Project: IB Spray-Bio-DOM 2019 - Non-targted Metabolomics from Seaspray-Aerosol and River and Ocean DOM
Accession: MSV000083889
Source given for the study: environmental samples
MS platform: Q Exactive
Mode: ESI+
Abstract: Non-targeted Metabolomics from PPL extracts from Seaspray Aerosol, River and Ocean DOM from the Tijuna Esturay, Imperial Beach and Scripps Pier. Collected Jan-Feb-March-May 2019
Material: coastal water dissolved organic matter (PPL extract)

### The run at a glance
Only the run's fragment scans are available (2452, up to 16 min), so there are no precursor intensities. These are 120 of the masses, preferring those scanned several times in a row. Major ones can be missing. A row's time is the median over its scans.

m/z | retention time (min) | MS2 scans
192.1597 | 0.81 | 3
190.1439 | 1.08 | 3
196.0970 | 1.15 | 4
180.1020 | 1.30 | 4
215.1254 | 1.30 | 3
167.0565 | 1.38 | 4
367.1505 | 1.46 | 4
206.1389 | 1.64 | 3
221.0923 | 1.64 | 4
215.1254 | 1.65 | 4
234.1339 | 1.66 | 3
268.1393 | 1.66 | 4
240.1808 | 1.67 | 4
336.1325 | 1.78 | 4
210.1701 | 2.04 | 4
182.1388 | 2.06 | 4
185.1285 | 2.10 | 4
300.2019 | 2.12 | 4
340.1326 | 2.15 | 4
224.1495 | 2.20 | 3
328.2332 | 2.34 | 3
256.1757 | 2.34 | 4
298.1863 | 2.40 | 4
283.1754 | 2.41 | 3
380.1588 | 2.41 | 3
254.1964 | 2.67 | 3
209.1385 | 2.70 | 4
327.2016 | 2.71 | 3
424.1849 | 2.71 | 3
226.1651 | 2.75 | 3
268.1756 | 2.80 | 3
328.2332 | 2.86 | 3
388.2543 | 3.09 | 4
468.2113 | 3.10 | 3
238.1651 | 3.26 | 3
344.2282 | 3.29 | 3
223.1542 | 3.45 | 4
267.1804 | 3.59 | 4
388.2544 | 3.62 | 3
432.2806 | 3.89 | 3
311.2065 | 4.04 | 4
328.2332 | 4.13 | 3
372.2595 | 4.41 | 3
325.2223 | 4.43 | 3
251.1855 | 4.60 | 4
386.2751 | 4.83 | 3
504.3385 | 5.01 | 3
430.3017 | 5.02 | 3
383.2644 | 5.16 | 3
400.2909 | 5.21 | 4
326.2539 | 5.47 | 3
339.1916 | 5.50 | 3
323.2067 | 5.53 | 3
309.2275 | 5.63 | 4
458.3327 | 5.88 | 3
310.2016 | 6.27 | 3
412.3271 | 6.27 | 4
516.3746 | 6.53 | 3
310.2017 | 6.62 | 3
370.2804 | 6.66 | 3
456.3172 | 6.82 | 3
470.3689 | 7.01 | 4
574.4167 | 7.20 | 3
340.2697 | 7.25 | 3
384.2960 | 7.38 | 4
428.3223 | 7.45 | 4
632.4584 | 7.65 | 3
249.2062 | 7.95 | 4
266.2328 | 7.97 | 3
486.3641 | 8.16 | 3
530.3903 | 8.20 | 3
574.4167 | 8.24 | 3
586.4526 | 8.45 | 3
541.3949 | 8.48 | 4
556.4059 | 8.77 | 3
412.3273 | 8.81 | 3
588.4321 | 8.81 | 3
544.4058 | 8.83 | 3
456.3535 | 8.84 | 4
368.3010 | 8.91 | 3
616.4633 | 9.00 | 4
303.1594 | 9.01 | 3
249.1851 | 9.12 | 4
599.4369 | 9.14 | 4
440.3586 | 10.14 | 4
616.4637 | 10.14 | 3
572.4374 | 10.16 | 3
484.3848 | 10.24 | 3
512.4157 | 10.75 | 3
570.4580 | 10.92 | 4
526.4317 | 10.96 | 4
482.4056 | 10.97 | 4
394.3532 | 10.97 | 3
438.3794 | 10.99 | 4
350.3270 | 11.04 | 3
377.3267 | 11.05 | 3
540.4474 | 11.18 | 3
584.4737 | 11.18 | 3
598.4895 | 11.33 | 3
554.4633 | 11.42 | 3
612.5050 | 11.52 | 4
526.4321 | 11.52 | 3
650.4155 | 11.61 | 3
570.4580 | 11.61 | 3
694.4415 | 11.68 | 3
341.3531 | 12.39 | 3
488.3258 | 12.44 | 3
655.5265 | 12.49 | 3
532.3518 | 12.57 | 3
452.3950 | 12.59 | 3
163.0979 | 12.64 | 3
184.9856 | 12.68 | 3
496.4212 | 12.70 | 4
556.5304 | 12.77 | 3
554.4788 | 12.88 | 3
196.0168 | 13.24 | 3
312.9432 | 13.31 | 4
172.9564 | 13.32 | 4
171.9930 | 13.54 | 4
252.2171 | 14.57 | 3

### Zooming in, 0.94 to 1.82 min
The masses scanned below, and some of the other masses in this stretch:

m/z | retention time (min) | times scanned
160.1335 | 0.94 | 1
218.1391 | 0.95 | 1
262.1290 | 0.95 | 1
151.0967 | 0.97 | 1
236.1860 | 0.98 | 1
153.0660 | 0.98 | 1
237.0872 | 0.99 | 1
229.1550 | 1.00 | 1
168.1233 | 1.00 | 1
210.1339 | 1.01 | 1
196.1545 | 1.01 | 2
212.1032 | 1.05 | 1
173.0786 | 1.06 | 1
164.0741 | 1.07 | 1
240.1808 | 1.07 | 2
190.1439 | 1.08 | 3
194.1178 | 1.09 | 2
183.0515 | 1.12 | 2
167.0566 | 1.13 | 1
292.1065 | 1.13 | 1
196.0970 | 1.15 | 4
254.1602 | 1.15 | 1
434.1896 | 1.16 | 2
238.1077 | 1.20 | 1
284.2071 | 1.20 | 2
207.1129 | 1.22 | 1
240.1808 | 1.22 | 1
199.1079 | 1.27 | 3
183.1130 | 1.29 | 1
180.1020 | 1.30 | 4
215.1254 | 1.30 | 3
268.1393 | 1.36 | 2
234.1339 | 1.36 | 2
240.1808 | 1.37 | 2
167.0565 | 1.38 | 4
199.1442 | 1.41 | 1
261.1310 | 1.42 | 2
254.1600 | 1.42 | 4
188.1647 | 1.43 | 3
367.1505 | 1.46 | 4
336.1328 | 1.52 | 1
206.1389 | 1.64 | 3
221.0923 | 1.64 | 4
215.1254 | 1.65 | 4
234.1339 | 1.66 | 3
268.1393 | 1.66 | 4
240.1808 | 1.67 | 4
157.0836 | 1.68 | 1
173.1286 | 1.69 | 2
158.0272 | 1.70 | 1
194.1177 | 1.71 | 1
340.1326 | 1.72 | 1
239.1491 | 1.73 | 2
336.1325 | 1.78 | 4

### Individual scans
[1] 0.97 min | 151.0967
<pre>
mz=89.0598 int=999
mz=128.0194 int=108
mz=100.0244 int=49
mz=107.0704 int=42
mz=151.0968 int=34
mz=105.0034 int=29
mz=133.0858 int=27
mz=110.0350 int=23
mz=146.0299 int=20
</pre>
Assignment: Likely Triethylene glycol, OCCOCCOCCO (C6H14O4, [M+H]+). (p = 0.80).
Peak formulas, by exact mass:
  151.0968: C6H15O4+ precursor
  107.0704: C4H11O3+ (C2H4O lost)
  89.0598: C4H9O2+ (*CCOCCO)
Candidates for C6H14O4 [M+H]+, with the chance of each:
  Triethylene glycol, OCCOCCOCCO, p=0.80
  none of these, p=0.20

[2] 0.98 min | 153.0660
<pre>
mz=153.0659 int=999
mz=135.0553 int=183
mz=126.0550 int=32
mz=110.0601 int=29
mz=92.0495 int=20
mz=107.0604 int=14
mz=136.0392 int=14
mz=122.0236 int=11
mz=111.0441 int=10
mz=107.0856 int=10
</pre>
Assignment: Composition C7H9N2O2+; not identified further. (p = 1.00).
Peak formulas, by exact mass:
  153.0659: C7H9N2O2+ precursor
  136.0392: C7H6NO2+ (NH3 lost)
  135.0553: C7H7N2O+ (H2O lost)
  126.0550: C6H8NO2+ (HCN lost)
  122.0236: C6H4NO2+ (CH5N lost)
  111.0441: C6H7O2+ (CH2N2 lost)
  110.0601: C6H8NO+ (HNCO lost)
  107.0604: C6H7N2+ (CH2O2 lost)
  92.0495: C6H6N+ (CH3NO2 lost)

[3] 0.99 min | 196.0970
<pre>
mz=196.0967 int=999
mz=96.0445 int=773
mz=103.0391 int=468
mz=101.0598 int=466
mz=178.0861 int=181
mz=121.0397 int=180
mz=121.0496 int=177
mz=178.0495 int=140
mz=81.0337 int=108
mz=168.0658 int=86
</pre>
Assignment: Composition C10H14NO3+; not identified further. (p = 1.00).
Peak formulas, by exact mass:
  196.0967: C10H14NO3+ precursor
  178.0861: C10H12NO2+ (H2O lost)
  168.0658: C8H10NO3+ (C2H4 lost)
  103.0391: C4H7O3+ (C6H7N lost)
  101.0598: C5H9O2+ (C5H5NO lost)
  96.0445: C5H6NO+
  81.0337: C5H5O+

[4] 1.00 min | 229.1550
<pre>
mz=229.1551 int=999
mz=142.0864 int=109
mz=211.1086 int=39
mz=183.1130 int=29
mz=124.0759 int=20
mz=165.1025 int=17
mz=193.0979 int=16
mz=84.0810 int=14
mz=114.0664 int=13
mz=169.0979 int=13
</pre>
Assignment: Likely formula C11H20N2O3 ([M+H]+, ion C11H21N2O3+). (p = 0.77).
Peak formulas, by exact mass:
  229.1551: C11H21N2O3+ precursor
  183.1130: C9H15N2O2+ (C2H6O lost)
  169.0979: C8H13N2O2+ (C3H8O lost)
  165.1025: C9H13N2O+
  142.0864: C7H12NO2+ (C4H9NO lost)
  124.0759: C7H10NO+
  84.0810: C5H10N+

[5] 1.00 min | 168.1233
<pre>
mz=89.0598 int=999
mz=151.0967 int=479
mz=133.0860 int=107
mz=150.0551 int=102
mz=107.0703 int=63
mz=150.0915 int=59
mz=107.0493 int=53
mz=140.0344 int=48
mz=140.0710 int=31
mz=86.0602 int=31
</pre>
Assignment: Appears at about the same time as scan 1, and the two masses fit one molecule, C6H14O4, as [M+H]+ there and [M+NH4]+ here. Likely Triethylene glycol, OCCOCCOCCO (C6H14O4, [M+NH4]+). (p = 0.80).
Peak formulas, by exact mass:
  151.0967: C6H15O4+ (NH3 lost)
  107.0703: C4H11O3+ (*OCCOCCO)
  89.0598: C4H9O2+ (*CCOCCO)
Candidates for C6H14O4 [M+NH4]+, with the chance of each:
  Triethylene glycol, OCCOCCOCCO, p=0.80
  none of these, p=0.20

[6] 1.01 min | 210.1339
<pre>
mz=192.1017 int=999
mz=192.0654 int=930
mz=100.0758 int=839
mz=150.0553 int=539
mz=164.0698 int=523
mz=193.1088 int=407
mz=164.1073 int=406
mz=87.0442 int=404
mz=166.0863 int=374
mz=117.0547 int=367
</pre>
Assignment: Best ion formula, uncertain: C8H20NO5+. This ion alone may not settle the call.

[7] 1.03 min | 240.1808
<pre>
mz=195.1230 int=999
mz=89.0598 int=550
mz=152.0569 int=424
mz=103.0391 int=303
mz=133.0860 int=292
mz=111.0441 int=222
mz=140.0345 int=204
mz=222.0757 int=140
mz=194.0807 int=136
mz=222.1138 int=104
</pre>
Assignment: Likely formula C10H22O5 ([M+NH4]+, ion C10H26NO5+). (p = 0.88). Likely class: Organooxygen compounds. This scan alone may not settle the call.
Peak formulas, by exact mass:
  195.1230: C8H19O5+ (C2H7N lost)
  111.0441: C6H7O2+
  103.0391: C4H7O3+
  89.0598: C4H9O2+
Candidates for C10H22O5 [M+NH4]+, with the chance of each:
  3,6,9,12-Tetraoxatetradecan-1-ol, CCOCCOCCOCCOCCO, p=0.39
  none of these, p=0.61

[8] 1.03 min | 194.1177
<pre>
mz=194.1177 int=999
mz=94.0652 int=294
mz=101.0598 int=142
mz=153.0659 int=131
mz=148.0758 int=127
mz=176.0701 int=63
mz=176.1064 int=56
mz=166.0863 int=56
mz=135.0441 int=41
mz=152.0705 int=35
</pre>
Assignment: Likely formula C11H15NO2 ([M+H]+, ion C11H16NO2+). (p = 0.83).
Peak formulas, by exact mass:
  194.1177: C11H16NO2+ precursor
  176.1064: C11H14NO+ (H2O lost)
  166.0863: C9H12NO2+ (C2H4 lost)
  152.0705: C8H10NO2+ (C3H6 lost)
  148.0758: C9H10NO+ (C2H6O lost)
  135.0441: C8H7O2+ (C3H9N lost)
  101.0598: C5H9O2+ (C6H7N lost)
  94.0652: C6H8N+
Candidates for C11H15NO2 [M+H]+, with the chance of each:
  4-(Butylamino)benzoic acid, CCCCNc1ccc(C(=O)O)cc1, p=0.12
  none of these, p=0.88

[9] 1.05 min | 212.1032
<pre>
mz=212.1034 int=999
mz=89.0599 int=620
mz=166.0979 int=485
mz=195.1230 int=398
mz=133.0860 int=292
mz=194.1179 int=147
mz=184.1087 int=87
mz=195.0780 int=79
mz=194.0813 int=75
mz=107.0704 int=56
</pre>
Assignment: Likely formula C9H13N3O3 ([M+H]+, ion C9H14N3O3+). (p = 0.77).
Peak formulas, by exact mass:
  212.1034: C9H14N3O3+ precursor
  184.1087: C8H14N3O2+ (CO lost)
  166.0979: C8H12N3O+ (CH2O2 lost)
  107.0704: C4H11O3+
  89.0599: C4H9O2+

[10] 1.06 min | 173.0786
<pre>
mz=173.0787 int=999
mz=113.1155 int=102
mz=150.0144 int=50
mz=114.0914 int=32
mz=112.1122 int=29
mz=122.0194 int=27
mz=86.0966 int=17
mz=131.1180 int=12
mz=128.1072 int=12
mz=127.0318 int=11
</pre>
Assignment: No formula scored well. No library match.

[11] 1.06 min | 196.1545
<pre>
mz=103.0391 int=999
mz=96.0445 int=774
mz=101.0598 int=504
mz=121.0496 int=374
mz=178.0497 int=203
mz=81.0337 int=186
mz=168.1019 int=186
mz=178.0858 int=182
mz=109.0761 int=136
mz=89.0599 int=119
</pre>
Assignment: Likely inorganic or metal-containing ion. This scan alone may not settle the call. (p = 0.78)

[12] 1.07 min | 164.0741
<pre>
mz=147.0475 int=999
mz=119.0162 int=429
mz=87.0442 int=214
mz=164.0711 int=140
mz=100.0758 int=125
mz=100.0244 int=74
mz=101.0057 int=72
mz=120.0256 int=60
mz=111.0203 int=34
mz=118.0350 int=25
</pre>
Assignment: Composition C6H14NO2S+; not identified further. (p = 0.99).
Peak formulas, by exact mass:
  147.0475: C6H11O2S+ (NH3 lost)
  119.0162: C4H7O2S+ (C2H7N lost)
  101.0057: C4H5OS+
  100.0758: C5H10NO+ (CH4OS lost)
  87.0442: C4H7O2+ (C2H7NS lost)

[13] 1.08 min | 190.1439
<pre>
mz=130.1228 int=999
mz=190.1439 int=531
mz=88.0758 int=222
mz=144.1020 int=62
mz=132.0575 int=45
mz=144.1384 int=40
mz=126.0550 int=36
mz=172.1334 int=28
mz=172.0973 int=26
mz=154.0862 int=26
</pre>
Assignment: Likely formula C9H19NO3 ([M+H]+, ion C9H20NO3+). (p = 0.97).
Peak formulas, by exact mass:
  190.1439: C9H20NO3+ precursor
  144.1384: C8H18NO+ (CH2O2 lost)
  144.1020: C7H14NO2+ (C2H6O lost)
  130.1228: C7H16NO+ (C2H4O2 lost)
  88.0758: C4H10NO+
Candidates for C9H19NO3 [M+H]+, with the chance of each:
  CC(C)CC(NC(C)CO)C(=O)O, p=0.49
  2-(2-hydroxypropylamino)-4-methylpentanoic acid, CC(C)CC(NCC(C)O)C(=O)O, p=0.23
  none of these, p=0.28

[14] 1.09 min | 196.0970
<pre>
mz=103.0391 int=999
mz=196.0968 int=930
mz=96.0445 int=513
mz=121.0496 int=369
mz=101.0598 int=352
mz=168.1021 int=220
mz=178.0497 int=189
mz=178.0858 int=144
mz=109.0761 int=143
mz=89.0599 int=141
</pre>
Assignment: Composition C10H14NO3+; not identified further. (p = 1.00).
Peak formulas, by exact mass:
  196.0968: C10H14NO3+ precursor
  178.0858: C10H12NO2+ (H2O lost)
  168.1021: C9H14NO2+ (CO lost)
  103.0391: C4H7O3+ (C6H7N lost)
  101.0598: C5H9O2+ (C5H5NO lost)
  96.0445: C5H6NO+
  89.0599: C4H9O2+

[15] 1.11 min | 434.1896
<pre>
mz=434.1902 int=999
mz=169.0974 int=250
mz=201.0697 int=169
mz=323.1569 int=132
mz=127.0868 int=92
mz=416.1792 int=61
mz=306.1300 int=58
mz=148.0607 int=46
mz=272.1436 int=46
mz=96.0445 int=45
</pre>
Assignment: Likely formula C17H31N5O4S2 ([M+H]+, ion C17H32N5O4S2+). (p = 0.84).
Peak formulas, by exact mass:
  434.1902: C17H32N5O4S2+ precursor
  416.1792: C17H30N5O3S2+ (H2O lost)
  323.1569: C12H27N4O2S2+
  306.1300: C12H24N3O2S2+
  272.1436: C12H22N3O2S+
  169.0974: C8H13N2O2+
  148.0607: C5H10NO4+
  127.0868: C6H11N2O+
  96.0445: C5H6NO+

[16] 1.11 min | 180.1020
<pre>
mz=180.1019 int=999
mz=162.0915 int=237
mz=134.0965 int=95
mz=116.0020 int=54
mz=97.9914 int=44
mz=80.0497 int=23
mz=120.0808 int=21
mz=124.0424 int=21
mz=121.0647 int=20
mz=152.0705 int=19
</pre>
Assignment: Likely formula C10H13NO2 ([M+H]+, ion C10H14NO2+). (p = 0.92).
Peak formulas, by exact mass:
  180.1019: C10H14NO2+ precursor
  162.0915: C10H12NO+ (H2O lost)
  152.0705: C8H10NO2+ (C2H4 lost)
  134.0965: C9H12N+ (CH2O2 lost)
  121.0647: C8H9O+ (C2H5NO lost)
  120.0808: C8H10N+ (C2H4O2 lost)
  80.0497: C5H6N+
Candidates for C10H13NO2 [M+H]+, with the chance of each:
  fusaric acid, CCCCc1ccc(C(=O)O)nc1, p=0.20
  3-(5-ethyl-2-pyridinyl)propanoic acid, CCc1ccc(CCC(=O)O)nc1, p=0.04
  none of these, p=0.76

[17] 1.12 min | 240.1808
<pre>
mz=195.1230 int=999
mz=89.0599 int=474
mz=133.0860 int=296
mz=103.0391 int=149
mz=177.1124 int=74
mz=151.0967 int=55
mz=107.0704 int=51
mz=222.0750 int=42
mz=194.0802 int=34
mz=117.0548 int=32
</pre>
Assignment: Likely formula C10H22O5 ([M+NH4]+, ion C10H26NO5+). (p = 0.93). Likely class: Organooxygen compounds.
Peak formulas, by exact mass:
  195.1230: C8H19O5+ (C2H7N lost)
  177.1124: C8H17O4+
  151.0967: C6H15O4+ (C4H11NO lost)
  107.0704: C4H11O3+
  103.0391: C4H7O3+
  89.0599: C4H9O2+
Candidates for C10H22O5 [M+NH4]+, with the chance of each:
  3,6,9,12-Tetraoxatetradecan-1-ol, CCOCCOCCOCCOCCO, p=0.43
  none of these, p=0.57

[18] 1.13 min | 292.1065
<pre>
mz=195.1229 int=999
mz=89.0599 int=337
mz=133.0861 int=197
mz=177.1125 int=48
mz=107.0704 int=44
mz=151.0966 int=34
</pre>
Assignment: Fragments with one fitting formula: 89.0599 C4H9O2+. Commonly read as 89.0599 (polyethylene glycol unit), though other structures fit. No formula scored well. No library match.

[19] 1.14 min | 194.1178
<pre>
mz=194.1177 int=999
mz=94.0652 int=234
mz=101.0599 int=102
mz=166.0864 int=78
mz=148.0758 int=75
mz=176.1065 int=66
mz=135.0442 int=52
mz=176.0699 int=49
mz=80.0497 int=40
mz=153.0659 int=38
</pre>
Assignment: Composition C11H16NO2+; not identified further. (p = 0.99).
Peak formulas, by exact mass:
  194.1177: C11H16NO2+ precursor
  176.1065: C11H14NO+ (H2O lost)
  166.0864: C9H12NO2+ (C2H4 lost)
  148.0758: C9H10NO+ (C2H6O lost)
  135.0442: C8H7O2+ (C3H9N lost)
  101.0599: C5H9O2+ (C6H7N lost)
  94.0652: C6H8N+
  80.0497: C5H6N+

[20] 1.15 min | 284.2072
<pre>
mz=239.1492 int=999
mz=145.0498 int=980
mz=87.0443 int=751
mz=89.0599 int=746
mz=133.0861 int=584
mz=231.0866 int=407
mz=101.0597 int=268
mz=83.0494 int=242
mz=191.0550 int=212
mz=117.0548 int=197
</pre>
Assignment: Likely formula C12H26O6 ([M+NH4]+, ion C12H30NO6+). This scan alone may not settle the call. (p = 0.86).
Peak formulas, by exact mass:
  239.1492: C10H23O6+ (C2H7N lost)
  145.0498: C6H9O4+
  117.0548: C5H9O3+
  101.0597: C5H9O2+
  89.0599: C4H9O2+
  87.0443: C4H7O2+
  83.0494: C5H7O+
Candidates for C12H26O6 [M+NH4]+, with the chance of each:
  3,6,9,12,15-Pentaoxaheptadecan-1-ol, CCOCCOCCOCCOCCOCCO, p=0.49
  none of these, p=0.51

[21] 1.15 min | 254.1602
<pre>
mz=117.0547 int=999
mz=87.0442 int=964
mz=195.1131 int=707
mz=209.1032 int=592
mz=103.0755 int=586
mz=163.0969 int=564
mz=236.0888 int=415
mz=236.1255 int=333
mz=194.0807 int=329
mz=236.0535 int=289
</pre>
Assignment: Composition C10H24NO6+; not identified further. This scan alone may not settle the call.

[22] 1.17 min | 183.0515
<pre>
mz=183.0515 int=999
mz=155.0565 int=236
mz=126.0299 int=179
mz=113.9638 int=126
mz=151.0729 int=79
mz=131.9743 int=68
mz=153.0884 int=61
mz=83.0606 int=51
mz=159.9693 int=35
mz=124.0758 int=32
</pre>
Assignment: Likely formula C6H6N4O3 ([M+H]+, ion C6H7N4O3+).

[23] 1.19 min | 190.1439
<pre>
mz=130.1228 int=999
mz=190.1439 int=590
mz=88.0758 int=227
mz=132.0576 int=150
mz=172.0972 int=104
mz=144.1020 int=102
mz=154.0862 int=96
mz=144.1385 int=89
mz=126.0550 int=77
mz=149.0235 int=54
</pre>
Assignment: Likely formula C9H19NO3 ([M+H]+, ion C9H20NO3+). (p = 0.96).
Peak formulas, by exact mass:
  190.1439: C9H20NO3+ precursor
  144.1385: C8H18NO+ (CH2O2 lost)
  144.1020: C7H14NO2+ (C2H6O lost)
  130.1228: C7H16NO+ (C2H4O2 lost)
  88.0758: C4H10NO+
Candidates for C9H19NO3 [M+H]+, with the chance of each:
  CC(C)CC(NC(C)CO)C(=O)O, p=0.49
  2-(2-hydroxypropylamino)-4-methylpentanoic acid, CC(C)CC(NCC(C)O)C(=O)O, p=0.23
  none of these, p=0.28

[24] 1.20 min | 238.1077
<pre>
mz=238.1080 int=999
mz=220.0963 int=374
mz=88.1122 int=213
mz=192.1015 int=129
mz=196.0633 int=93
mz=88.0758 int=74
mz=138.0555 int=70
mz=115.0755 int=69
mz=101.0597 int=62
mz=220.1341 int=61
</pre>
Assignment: Likely formula C12H15NO4 ([M+H]+, ion C12H16NO4+). (p = 0.83).
Peak formulas, by exact mass:
  238.1080: C12H16NO4+ precursor
  220.0963: C12H14NO3+ (H2O lost)
  192.1015: C11H14NO2+ (CH2O2 lost)
  138.0555: C7H8NO2+
  115.0755: C6H11O2+
  101.0597: C5H9O2+
  88.0758: C4H10NO+

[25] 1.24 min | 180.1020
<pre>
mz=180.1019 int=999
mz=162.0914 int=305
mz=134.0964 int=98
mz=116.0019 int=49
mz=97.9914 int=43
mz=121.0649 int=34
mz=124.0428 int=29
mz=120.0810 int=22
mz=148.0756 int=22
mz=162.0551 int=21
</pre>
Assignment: Likely formula C10H13NO2 ([M+H]+, ion C10H14NO2+). (p = 0.93).
Peak formulas, by exact mass:
  180.1019: C10H14NO2+ precursor
  162.0914: C10H12NO+ (H2O lost)
  148.0756: C9H10NO+ (CH4O lost)
  134.0964: C9H12N+ (CH2O2 lost)
  121.0649: C8H9O+ (C2H5NO lost)
  120.0810: C8H10N+ (C2H4O2 lost)
Candidates for C10H13NO2 [M+H]+, with the chance of each:
  fusaric acid, CCCCc1ccc(C(=O)O)nc1, p=0.20
  3-(5-ethyl-2-pyridinyl)propanoic acid, CCc1ccc(CCC(=O)O)nc1, p=0.04
  none of these, p=0.76

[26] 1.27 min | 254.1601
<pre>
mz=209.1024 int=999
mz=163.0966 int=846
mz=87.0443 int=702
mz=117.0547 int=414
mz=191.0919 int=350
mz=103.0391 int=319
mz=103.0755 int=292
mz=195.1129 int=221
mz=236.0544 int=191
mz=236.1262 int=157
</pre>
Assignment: Likely formula C10H20O6 ([M+NH4]+, ion C10H24NO6+). (p = 0.95).
Peak formulas, by exact mass:
  209.1024: C8H17O6+ (C2H7N lost)
  191.0919: C8H15O5+
  163.0966: C7H15O4+ (C3H9NO2 lost)
  117.0547: C5H9O3+
  103.0755: C5H11O2+
  103.0391: C4H7O3+
  87.0443: C4H7O2+

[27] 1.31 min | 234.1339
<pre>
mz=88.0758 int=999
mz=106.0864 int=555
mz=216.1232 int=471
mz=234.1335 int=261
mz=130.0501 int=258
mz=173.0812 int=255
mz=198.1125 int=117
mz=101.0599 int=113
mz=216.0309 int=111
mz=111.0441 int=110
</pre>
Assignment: Likely formula C10H19NO5 ([M+H]+, ion C10H20NO5+). (p = 0.94).
Peak formulas, by exact mass:
  234.1335: C10H20NO5+ precursor
  216.1232: C10H18NO4+ (H2O lost)
  198.1125: C10H16NO3+ (2 H2O lost)
  173.0812: C8H13O4+ (C2H7NO lost)
  130.0501: C5H8NO3+
  111.0441: C6H7O2+
  106.0864: C4H12NO2+
  101.0599: C5H9O2+
  88.0758: C4H10NO+
Candidates for C10H19NO5 [M+H]+, with the chance of each:
  O=C(O)CCCCC(=O)OCCNCCO (in silico), p=0.08
  6-[bis(2-hydroxyethyl)amino]-6-oxohexanoic acid, O=C(O)CCCCC(=O)N(CCO)CCO (in silico), p=0.04
  none of these, p=0.88

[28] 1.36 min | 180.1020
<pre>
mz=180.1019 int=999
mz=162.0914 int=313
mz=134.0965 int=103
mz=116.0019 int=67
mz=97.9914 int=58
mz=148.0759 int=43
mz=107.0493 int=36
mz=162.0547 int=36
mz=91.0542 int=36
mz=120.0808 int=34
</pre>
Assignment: Likely formula C10H13NO2 ([M+H]+, ion C10H14NO2+). (p = 0.93).
Peak formulas, by exact mass:
  180.1019: C10H14NO2+ precursor
  162.0914: C10H12NO+ (H2O lost)
  148.0759: C9H10NO+ (CH4O lost)
  134.0965: C9H12N+ (CH2O2 lost)
  120.0808: C8H10N+ (C2H4O2 lost)
  107.0493: C7H7O+ (C3H7NO lost)
  91.0542: C7H7+ (C3H7NO2 lost)
Candidates for C10H13NO2 [M+H]+, with the chance of each:
  fusaric acid, CCCCc1ccc(C(=O)O)nc1, p=0.20
  3-(5-ethyl-2-pyridinyl)propanoic acid, CCc1ccc(CCC(=O)O)nc1, p=0.04
  none of these, p=0.76

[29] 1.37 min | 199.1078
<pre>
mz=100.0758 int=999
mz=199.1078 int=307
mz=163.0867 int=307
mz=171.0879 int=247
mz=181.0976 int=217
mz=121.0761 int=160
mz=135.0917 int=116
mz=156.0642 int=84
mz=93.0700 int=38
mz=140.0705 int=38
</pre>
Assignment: Likely formula C9H14N2O3 ([M+H]+, ion C9H15N2O3+). (p = 0.86).
Peak formulas, by exact mass:
  199.1078: C9H15N2O3+ precursor
  181.0976: C9H13N2O2+ (H2O lost)
  163.0867: C9H11N2O+ (2 H2O lost)
  135.0917: C8H11N2+ (CH2O2 + H2O lost)
  121.0761: C7H9N2+ (C2H6O3 lost)
  100.0758: C5H10NO+ (C4H5NO2 lost)
Candidates for C9H14N2O3 [M+H]+, with the chance of each:
  2-Methyl-3-(2',3',4'-trihydroxybutyl)pyrazine, Cc1nccnc1CC(O)C(O)CO, p=0.09
  4-(6-methylpyrazin-2-yl)butane-1,2,3-triol, Cc1cncc(CC(O)C(O)CO)n1, p=0.08
  none of these, p=0.83

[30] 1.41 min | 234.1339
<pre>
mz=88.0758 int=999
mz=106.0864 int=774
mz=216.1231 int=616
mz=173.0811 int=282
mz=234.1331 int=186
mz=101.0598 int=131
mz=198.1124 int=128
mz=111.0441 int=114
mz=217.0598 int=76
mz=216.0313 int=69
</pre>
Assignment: Likely formula C10H19NO5 ([M+H]+, ion C10H20NO5+). (p = 0.97).
Peak formulas, by exact mass:
  234.1331: C10H20NO5+ precursor
  216.1231: C10H18NO4+ (H2O lost)
  198.1124: C10H16NO3+ (2 H2O lost)
  173.0811: C8H13O4+ (C2H7NO lost)
  111.0441: C6H7O2+
  106.0864: C4H12NO2+
  101.0598: C5H9O2+
  88.0758: C4H10NO+
Candidates for C10H19NO5 [M+H]+, with the chance of each:
  O=C(O)CCCCC(=O)OCCNCCO (in silico), p=0.08
  6-[bis(2-hydroxyethyl)amino]-6-oxohexanoic acid, O=C(O)CCCCC(=O)N(CCO)CCO (in silico), p=0.04
  none of these, p=0.88

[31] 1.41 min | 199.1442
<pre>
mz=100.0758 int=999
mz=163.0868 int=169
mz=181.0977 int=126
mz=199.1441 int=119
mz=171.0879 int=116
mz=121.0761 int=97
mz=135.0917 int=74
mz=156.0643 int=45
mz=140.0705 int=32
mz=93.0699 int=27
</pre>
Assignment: Composition C10H19N2O2+; not identified further. (p = 0.99).
Peak formulas, by exact mass:
  199.1441: C10H19N2O2+ precursor
  135.0917: C8H11N2+
  121.0761: C7H9N2+
  100.0758: C5H10NO+ (C5H9NO lost)

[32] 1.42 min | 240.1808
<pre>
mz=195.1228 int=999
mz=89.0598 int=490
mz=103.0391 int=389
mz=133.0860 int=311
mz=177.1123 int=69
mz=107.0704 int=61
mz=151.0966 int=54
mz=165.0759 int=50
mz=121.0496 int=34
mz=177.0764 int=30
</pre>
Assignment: Likely formula C10H22O5 ([M+NH4]+, ion C10H26NO5+). (p = 0.93). Likely class: Organooxygen compounds.
Peak formulas, by exact mass:
  195.1228: C8H19O5+ (C2H7N lost)
  177.1123: C8H17O4+
  151.0966: C6H15O4+ (C4H11NO lost)
  107.0704: C4H11O3+
  103.0391: C4H7O3+
  89.0598: C4H9O2+
Candidates for C10H22O5 [M+NH4]+, with the chance of each:
  3,6,9,12-Tetraoxatetradecan-1-ol, CCOCCOCCOCCOCCO, p=0.43
  none of these, p=0.57

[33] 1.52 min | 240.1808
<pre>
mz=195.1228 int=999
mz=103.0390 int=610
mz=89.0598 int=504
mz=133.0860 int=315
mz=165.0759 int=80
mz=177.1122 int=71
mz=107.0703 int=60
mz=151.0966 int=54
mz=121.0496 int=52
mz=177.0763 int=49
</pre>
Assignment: Likely formula C10H22O5 ([M+NH4]+, ion C10H26NO5+). (p = 0.92).
Peak formulas, by exact mass:
  195.1228: C8H19O5+ (C2H7N lost)
  177.1122: C8H17O4+
  151.0966: C6H15O4+ (C4H11NO lost)
  121.0496: C4H9O4+
  107.0703: C4H11O3+
  103.0390: C4H7O3+
  89.0598: C4H9O2+
Candidates for C10H22O5 [M+NH4]+, with the chance of each:
  3,6,9,12-Tetraoxatetradecan-1-ol, CCOCCOCCOCCOCCO, p=0.43
  none of these, p=0.57

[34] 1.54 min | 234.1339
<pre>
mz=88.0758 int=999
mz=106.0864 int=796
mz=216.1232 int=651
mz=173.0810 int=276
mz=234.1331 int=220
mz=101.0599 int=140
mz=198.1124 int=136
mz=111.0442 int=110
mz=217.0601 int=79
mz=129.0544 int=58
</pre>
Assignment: Likely formula C10H19NO5 ([M+H]+, ion C10H20NO5+). (p = 0.97).
Peak formulas, by exact mass:
  234.1331: C10H20NO5+ precursor
  216.1232: C10H18NO4+ (H2O lost)
  198.1124: C10H16NO3+ (2 H2O lost)
  173.0810: C8H13O4+ (C2H7NO lost)
  129.0544: C6H9O3+
  111.0442: C6H7O2+
  106.0864: C4H12NO2+
  101.0599: C5H9O2+
  88.0758: C4H10NO+
Candidates for C10H19NO5 [M+H]+, with the chance of each:
  O=C(O)CCCCC(=O)OCCNCCO (in silico), p=0.08
  6-[bis(2-hydroxyethyl)amino]-6-oxohexanoic acid, O=C(O)CCCCC(=O)N(CCO)CCO (in silico), p=0.04
  none of these, p=0.88

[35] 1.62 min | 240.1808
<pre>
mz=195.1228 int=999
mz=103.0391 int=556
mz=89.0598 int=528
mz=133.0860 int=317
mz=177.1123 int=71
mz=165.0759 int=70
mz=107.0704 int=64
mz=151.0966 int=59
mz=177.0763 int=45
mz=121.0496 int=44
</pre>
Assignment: Likely formula C10H22O5 ([M+NH4]+, ion C10H26NO5+). (p = 0.92).
Peak formulas, by exact mass:
  195.1228: C8H19O5+ (C2H7N lost)
  177.1123: C8H17O4+
  151.0966: C6H15O4+ (C4H11NO lost)
  121.0496: C4H9O4+
  107.0704: C4H11O3+
  103.0391: C4H7O3+
  89.0598: C4H9O2+
Candidates for C10H22O5 [M+NH4]+, with the chance of each:
  3,6,9,12-Tetraoxatetradecan-1-ol, CCOCCOCCOCCOCCO, p=0.43
  none of these, p=0.57

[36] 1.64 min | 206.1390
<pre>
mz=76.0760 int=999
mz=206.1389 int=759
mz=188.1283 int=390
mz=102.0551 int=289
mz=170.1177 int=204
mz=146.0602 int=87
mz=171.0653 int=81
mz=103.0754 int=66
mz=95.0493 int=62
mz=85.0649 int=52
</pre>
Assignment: C9H19NO4, [M+H]+: Dexpanthenol or an isomer (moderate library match). CC(C)(CO)C(O)C(=O)NCCCO.
Peak formulas, by exact mass:
  206.1389: C9H20NO4+ precursor
  188.1283: C9H18NO3+ (H2O lost)
  170.1177: C9H16NO2+ (2 H2O lost)
  103.0754: C5H11O2+
  102.0551: C4H8NO2+
  95.0493: C6H7O+
  85.0649: C5H9O+
  76.0760: C3H10NO+

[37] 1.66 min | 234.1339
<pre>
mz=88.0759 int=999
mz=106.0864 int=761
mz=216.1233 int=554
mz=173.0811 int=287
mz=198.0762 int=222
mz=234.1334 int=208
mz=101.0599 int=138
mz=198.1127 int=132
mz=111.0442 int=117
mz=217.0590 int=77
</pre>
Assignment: Likely formula C10H19NO5 ([M+H]+, ion C10H20NO5+). (p = 0.97).
Peak formulas, by exact mass:
  234.1334: C10H20NO5+ precursor
  216.1233: C10H18NO4+ (H2O lost)
  198.1127: C10H16NO3+ (2 H2O lost)
  173.0811: C8H13O4+ (C2H7NO lost)
  111.0442: C6H7O2+
  106.0864: C4H12NO2+
  101.0599: C5H9O2+
  88.0759: C4H10NO+
Candidates for C10H19NO5 [M+H]+, with the chance of each:
  O=C(O)CCCCC(=O)OCCNCCO (in silico), p=0.08
  6-[bis(2-hydroxyethyl)amino]-6-oxohexanoic acid, O=C(O)CCCCC(=O)N(CCO)CCO (in silico), p=0.04
  none of these, p=0.88

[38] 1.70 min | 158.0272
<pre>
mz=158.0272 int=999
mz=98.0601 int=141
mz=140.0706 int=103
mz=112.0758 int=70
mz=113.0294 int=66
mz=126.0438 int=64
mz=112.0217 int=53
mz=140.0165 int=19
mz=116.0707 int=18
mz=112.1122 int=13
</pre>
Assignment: Best ion formula, uncertain: C6H8NO2S+. (p = 0.66).
Peak formulas, by exact mass:
  158.0272: C6H8NO2S+ precursor
  140.0165: C6H6NOS+ (H2O lost)
  112.0217: C5H6NS+ (CH2O2 lost)
  98.0601: C5H8NO+ (COS lost)
Candidates for C6H7NO2S [M+H]+, with the chance of each:
  Cc1ncsc1CC(=O)O, p=0.21
  none of these, p=0.79

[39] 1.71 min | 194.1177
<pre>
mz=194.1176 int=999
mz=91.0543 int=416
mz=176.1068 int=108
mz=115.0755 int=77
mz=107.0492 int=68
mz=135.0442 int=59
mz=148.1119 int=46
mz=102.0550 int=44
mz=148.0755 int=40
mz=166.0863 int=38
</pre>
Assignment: Composition C11H16NO2+; not identified further. (p = 1.00).
Peak formulas, by exact mass:
  194.1176: C11H16NO2+ precursor
  176.1068: C11H14NO+ (H2O lost)
  166.0863: C9H12NO2+ (C2H4 lost)
  148.1119: C10H14N+ (CH2O2 lost)
  148.0755: C9H10NO+ (C2H6O lost)
  135.0442: C8H7O2+ (C3H9N lost)
  115.0755: C6H11O2+ (C5H5N lost)
  107.0492: C7H7O+ (C4H9NO lost)
  102.0550: C4H8NO2+ (C7H8 lost)
  91.0543: C7H7+

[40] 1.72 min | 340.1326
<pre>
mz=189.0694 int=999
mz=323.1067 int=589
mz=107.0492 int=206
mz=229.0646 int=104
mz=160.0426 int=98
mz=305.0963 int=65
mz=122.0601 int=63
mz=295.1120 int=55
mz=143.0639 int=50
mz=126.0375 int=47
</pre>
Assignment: Composition C15H22N3O4S+; not identified further. (p = 1.00).
Peak formulas, by exact mass:
  323.1067: C15H19N2O4S+ (NH3 lost)
  305.0963: C15H17N2O3S+ (H2O + NH3 lost)
  295.1120: C14H19N2O3S+ (CH3NO lost)
  229.0646: C9H13N2O3S+
  189.0694: C7H13N2O2S+
  160.0426: C6H10NO2S+
  143.0639: C6H11N2S+
  126.0375: C6H8NS+
  122.0601: C7H8NO+
  107.0492: C7H7O+

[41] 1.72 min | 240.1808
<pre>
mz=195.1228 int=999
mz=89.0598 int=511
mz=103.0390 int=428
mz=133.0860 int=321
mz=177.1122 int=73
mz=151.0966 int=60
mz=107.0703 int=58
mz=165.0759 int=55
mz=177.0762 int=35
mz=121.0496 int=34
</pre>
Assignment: Likely formula C10H22O5 ([M+NH4]+, ion C10H26NO5+). (p = 0.93).
Peak formulas, by exact mass:
  195.1228: C8H19O5+ (C2H7N lost)
  177.1122: C8H17O4+
  151.0966: C6H15O4+ (C4H11NO lost)
  107.0703: C4H11O3+
  103.0390: C4H7O3+
  89.0598: C4H9O2+
Candidates for C10H22O5 [M+NH4]+, with the chance of each:
  3,6,9,12-Tetraoxatetradecan-1-ol, CCOCCOCCOCCOCCO, p=0.43
  none of these, p=0.57

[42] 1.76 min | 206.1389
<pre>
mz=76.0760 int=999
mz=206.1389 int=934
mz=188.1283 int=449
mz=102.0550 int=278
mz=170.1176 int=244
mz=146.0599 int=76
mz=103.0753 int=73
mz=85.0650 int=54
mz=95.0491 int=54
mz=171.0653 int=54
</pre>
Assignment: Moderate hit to Dexpanthenol, CC(C)(CO)C(O)C(=O)NCCCO; C9H19NO4 as [M+H]+. The formula is firmer than the structure.
Peak formulas, by exact mass:
  206.1389: C9H20NO4+ precursor
  188.1283: C9H18NO3+ (H2O lost)
  170.1176: C9H16NO2+ (2 H2O lost)
  103.0753: C5H11O2+
  102.0550: C4H8NO2+
  95.0491: C6H7O+
  85.0650: C5H9O+
  76.0760: C3H10NO+

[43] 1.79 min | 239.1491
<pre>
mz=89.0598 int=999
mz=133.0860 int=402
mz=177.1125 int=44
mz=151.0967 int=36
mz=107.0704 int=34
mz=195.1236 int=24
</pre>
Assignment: Composition C10H23O6+; not identified further. Possibly formed in the source. (p = 1.00).
Peak formulas, by exact mass:
  177.1125: C8H17O4+ (C2H6O2 lost)
  89.0598: C4H9O2+

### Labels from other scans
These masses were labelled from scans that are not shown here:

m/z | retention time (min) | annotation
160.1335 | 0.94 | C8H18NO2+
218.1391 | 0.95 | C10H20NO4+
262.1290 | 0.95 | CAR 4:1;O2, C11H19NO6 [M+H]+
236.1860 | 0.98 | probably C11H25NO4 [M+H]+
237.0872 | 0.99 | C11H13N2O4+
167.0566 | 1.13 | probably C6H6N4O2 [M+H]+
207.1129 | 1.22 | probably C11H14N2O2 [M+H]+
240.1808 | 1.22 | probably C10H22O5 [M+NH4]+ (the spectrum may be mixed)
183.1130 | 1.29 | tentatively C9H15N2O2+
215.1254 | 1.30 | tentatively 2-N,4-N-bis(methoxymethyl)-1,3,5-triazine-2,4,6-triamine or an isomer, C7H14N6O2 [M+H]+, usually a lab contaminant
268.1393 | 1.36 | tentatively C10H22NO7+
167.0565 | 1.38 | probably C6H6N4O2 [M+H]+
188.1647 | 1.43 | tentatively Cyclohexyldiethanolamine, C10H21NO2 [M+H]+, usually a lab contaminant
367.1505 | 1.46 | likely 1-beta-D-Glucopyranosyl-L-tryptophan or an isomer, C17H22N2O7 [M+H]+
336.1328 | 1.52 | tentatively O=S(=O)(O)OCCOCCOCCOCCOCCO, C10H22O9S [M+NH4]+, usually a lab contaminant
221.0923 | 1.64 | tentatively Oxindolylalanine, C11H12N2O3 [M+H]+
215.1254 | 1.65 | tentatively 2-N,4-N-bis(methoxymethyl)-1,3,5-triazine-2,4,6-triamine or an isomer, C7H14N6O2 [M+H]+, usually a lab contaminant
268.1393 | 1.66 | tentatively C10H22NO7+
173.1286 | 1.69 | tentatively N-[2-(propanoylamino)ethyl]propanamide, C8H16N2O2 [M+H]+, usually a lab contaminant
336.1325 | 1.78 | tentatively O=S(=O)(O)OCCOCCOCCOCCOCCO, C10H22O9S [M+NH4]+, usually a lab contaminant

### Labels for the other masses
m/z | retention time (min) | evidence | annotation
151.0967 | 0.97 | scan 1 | likely Triethylene glycol, C6H14O4 [M+H]+, usually a lab contaminant
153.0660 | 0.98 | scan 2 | C7H9N2O2+
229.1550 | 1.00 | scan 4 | probably C11H20N2O3 [M+H]+
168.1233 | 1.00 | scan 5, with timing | probably [M+NH4]+ of the molecule that gives 151.0967 (likely Triethylene glycol), usually a lab contaminant
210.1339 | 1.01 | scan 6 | tentatively C8H20NO5+
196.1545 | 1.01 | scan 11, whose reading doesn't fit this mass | unlabelled
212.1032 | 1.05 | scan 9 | probably C9H13N3O3 [M+H]+
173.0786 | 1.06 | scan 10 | unlabelled
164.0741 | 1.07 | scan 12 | C6H14NO2S+
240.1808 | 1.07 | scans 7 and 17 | probably C10H22O5 [M+NH4]+
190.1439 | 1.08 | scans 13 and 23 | probably C9H19NO3 [M+H]+
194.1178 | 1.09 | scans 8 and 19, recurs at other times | probably C11H15NO2 [M+H]+ (perhaps background, or a peak's tail)
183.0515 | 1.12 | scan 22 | probably C6H6N4O3 [M+H]+
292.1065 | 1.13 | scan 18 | unlabelled
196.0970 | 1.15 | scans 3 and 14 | C10H14NO3+
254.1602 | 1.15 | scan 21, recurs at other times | probably C10H24NO6+ (perhaps background, or a peak's tail)
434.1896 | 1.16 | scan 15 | probably C17H31N5O4S2 [M+H]+
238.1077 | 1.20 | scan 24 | probably C12H15NO4 [M+H]+
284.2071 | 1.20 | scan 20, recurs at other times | probably C12H26O6 [M+NH4]+ (perhaps background, or a peak's tail)
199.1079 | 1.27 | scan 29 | probably C9H14N2O3 [M+H]+
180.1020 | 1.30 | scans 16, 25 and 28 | probably C10H13NO2 [M+H]+
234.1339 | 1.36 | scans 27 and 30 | probably C10H19NO5 [M+H]+
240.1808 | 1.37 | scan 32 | probably C10H22O5 [M+NH4]+
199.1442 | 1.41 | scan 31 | C10H19N2O2+
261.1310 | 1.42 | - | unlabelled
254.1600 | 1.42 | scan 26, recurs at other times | probably C10H20O6 [M+NH4]+ (perhaps background, or a peak's tail)
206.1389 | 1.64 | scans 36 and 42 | tentatively Dexpanthenol or an isomer, C9H19NO4 [M+H]+
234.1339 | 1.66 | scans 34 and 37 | probably C10H19NO5 [M+H]+
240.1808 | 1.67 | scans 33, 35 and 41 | probably C10H22O5 [M+NH4]+
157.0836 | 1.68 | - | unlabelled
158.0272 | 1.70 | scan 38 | tentatively C6H8NO2S+
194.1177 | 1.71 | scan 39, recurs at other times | C11H16NO2+ (perhaps background, or a peak's tail)
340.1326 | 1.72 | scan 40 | C15H22N3O4S+
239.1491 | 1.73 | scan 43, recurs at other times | C10H23O6+ (perhaps background, or a peak's tail)

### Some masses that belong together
- At 0.97 min, 2 masses probably come from one molecule, likely Triethylene glycol (C6H14O4), usually a lab contaminant: 151.0967 [M+H]+ and 168.1233 [M+NH4]+.